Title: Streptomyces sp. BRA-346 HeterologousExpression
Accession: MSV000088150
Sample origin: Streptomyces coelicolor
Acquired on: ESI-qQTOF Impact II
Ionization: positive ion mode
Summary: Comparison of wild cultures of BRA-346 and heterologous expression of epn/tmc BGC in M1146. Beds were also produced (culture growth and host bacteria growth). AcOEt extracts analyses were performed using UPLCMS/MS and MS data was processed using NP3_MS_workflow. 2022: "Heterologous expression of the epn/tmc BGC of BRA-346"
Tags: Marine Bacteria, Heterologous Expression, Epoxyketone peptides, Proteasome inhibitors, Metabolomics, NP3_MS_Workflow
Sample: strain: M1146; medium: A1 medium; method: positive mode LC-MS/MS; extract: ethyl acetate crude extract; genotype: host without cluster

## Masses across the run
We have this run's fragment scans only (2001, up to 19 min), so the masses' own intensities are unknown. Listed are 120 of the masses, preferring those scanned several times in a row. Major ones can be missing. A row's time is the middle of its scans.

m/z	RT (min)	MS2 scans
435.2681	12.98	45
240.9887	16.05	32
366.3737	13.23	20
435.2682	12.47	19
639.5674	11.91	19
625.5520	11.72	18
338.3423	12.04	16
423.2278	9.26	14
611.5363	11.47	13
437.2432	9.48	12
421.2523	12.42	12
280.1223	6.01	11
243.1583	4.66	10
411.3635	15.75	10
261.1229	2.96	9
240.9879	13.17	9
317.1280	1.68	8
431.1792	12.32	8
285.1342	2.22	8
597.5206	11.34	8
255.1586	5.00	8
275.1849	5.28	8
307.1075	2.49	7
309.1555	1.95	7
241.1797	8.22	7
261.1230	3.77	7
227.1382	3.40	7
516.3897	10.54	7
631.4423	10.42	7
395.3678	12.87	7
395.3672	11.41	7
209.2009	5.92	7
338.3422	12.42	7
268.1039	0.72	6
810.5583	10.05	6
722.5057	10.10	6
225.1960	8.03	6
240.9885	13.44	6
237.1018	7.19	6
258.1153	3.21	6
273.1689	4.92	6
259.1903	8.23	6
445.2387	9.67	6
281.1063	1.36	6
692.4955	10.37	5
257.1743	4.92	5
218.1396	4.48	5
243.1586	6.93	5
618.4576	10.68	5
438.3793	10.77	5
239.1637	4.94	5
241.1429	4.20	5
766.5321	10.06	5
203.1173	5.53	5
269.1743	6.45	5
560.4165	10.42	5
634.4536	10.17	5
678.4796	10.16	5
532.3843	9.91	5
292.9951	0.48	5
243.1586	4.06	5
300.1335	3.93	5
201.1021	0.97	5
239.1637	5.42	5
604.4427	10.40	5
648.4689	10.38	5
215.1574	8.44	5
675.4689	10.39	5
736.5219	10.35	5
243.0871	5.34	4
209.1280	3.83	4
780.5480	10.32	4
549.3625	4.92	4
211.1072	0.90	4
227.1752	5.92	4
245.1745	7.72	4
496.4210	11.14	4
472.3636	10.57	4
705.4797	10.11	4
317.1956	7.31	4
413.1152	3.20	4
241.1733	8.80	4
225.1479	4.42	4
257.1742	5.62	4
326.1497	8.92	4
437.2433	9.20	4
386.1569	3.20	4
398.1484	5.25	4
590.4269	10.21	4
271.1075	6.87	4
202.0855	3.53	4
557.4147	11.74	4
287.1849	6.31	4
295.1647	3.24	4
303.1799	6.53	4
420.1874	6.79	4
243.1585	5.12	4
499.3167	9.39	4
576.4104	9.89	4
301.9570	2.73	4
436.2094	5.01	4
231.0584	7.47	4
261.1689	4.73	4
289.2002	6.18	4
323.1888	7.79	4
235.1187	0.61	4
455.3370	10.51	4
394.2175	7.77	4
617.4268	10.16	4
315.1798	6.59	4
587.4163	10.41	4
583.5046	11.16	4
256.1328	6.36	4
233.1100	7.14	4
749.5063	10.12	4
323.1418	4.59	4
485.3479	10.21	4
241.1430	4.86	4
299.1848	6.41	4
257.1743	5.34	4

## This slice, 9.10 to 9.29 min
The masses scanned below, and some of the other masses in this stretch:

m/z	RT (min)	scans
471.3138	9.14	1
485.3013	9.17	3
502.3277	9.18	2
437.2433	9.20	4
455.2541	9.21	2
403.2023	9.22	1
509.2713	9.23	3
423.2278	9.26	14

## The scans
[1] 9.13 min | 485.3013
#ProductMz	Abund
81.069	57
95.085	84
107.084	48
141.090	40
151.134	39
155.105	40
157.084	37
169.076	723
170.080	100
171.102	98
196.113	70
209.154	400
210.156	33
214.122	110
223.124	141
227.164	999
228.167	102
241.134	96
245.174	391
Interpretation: By mass alone: 171.102 C9H15O3+, 81.069 C6H9+.

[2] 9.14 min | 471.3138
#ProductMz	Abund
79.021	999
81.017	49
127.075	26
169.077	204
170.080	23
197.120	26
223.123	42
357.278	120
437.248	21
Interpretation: Tentative composition C26H47O5S+. Estimated probability 0.65.
Peaks: 357.278 C24H37O2+; 79.021 C2H7OS+

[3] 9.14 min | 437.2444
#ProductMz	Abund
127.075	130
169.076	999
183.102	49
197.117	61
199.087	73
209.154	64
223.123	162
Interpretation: Tentative composition C26H33N2O4+. Estimated probability 0.57.
Peaks: 223.123 C15H15N2+; 209.154 C13H21O2+; 199.087 C12H11N2O+; 197.117 C11H17O3+; 183.102 C10H15O3+; 169.076 C11H9N2+; 127.075 C7H11O2+

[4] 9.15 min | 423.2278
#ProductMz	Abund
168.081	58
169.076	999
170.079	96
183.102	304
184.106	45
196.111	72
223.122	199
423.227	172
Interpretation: Tentative composition C25H31N2O4+. Estimated probability 0.66.
Peaks: 423.227 C25H31N2O4+ precursor; 223.122 C15H15N2+; 183.102 C10H15O3+; 169.076 C11H9N2+; 168.081 C12H10N+

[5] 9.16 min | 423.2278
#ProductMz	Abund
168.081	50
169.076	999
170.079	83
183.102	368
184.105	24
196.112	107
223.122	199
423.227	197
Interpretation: Tentative composition C25H31N2O4+. Estimated probability 0.66.
Peaks: 423.227 C25H31N2O4+ precursor; 223.122 C15H15N2+; 196.112 C14H14N+; 183.102 C10H15O3+; 169.076 C11H9N2+; 168.081 C12H10N+

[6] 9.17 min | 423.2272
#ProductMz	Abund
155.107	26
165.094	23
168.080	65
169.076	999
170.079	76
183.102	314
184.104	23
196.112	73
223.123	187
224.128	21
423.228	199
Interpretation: Tentative composition C25H31N2O4+. Estimated probability 0.66.
Peaks: 423.228 C25H31N2O4+ precursor; 223.123 C15H15N2+; 196.112 C14H14N+; 183.102 C10H15O3+; 169.076 C11H9N2+; 168.080 C12H10N+

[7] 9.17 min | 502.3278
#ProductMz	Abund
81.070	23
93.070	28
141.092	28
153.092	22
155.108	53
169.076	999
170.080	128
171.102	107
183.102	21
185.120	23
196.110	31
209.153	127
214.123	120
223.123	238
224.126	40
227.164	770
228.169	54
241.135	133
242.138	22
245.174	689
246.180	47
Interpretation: Tentative composition C28H44N3O5+. Estimated probability 0.65.
Peaks: 245.174 C13H25O4+; 227.164 C13H23O3+; 223.123 C15H15N2+; 214.123 C14H16NO+; 209.153 C13H21O2+; 171.102 C9H15O3+; 169.076 C11H9N2+

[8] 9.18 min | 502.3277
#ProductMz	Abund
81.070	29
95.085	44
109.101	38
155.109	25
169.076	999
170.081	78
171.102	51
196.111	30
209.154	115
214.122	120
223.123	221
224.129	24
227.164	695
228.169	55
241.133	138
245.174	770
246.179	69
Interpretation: Tentative composition C28H44N3O5+. Estimated probability 0.65.
Peaks: 245.174 C13H25O4+; 241.133 C15H17N2O+; 227.164 C13H23O3+; 223.123 C15H15N2+; 214.122 C14H16NO+; 209.154 C13H21O2+; 171.102 C9H15O3+; 169.076 C11H9N2+; 95.085 C7H11+

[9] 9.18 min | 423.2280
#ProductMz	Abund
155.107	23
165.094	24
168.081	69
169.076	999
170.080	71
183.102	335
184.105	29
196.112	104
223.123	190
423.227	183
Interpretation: Tentative composition C25H31N2O4+. Estimated probability 0.66.
Peaks: 423.227 C25H31N2O4+ precursor; 223.123 C15H15N2+; 196.112 C14H14N+; 183.102 C10H15O3+; 169.076 C11H9N2+; 168.081 C12H10N+

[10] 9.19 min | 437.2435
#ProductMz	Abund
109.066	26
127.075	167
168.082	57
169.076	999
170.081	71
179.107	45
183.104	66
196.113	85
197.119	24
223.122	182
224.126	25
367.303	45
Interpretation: Tentative composition C26H33N2O4+. Estimated probability 0.57.
Peaks: 223.122 C15H15N2+; 196.113 C14H14N+; 179.107 C11H15O2+; 169.076 C11H9N2+; 168.082 C12H10N+; 127.075 C7H11O2+

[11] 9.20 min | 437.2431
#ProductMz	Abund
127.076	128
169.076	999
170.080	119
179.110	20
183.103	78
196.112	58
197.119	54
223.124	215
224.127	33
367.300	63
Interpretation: Tentative composition C26H33N2O4+. Estimated probability 0.57.
Peaks: 196.112 C14H14N+; 169.076 C11H9N2+; 127.076 C7H11O2+

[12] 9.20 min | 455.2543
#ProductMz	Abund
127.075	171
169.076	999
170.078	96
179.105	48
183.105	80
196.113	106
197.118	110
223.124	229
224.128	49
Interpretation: By mass alone: 169.076 C11H9N2+, 127.075 C7H11O2+.

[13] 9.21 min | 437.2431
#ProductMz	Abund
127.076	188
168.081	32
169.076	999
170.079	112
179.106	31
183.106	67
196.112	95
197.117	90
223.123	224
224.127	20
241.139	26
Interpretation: Tentative composition C26H33N2O4+. Estimated probability 0.57.
Peaks: 223.123 C15H15N2+; 197.117 C11H17O3+; 196.112 C14H14N+; 169.076 C11H9N2+; 127.076 C7H11O2+

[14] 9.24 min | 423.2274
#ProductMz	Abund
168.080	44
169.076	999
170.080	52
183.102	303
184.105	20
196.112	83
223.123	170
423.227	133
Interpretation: Tentative composition C25H31N2O4+. Estimated probability 0.66.
Peaks: 423.227 C25H31N2O4+ precursor; 223.123 C15H15N2+; 196.112 C14H14N+; 183.102 C10H15O3+; 169.076 C11H9N2+

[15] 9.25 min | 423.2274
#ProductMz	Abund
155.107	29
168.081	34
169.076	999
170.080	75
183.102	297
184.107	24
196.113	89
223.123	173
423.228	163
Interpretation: Tentative composition C25H31N2O4+. Estimated probability 0.66.
Peaks: 423.228 C25H31N2O4+ precursor; 223.123 C15H15N2+; 196.113 C14H14N+; 183.102 C10H15O3+; 169.076 C11H9N2+

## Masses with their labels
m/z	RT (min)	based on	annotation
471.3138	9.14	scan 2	tentatively C26H47O5S+
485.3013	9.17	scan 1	unlabelled
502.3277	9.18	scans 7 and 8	tentatively C28H44N3O5+
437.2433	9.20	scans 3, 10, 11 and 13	tentatively C26H33N2O4+
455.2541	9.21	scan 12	unlabelled
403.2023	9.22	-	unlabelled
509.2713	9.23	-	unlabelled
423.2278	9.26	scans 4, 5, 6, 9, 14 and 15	tentatively C25H31N2O4+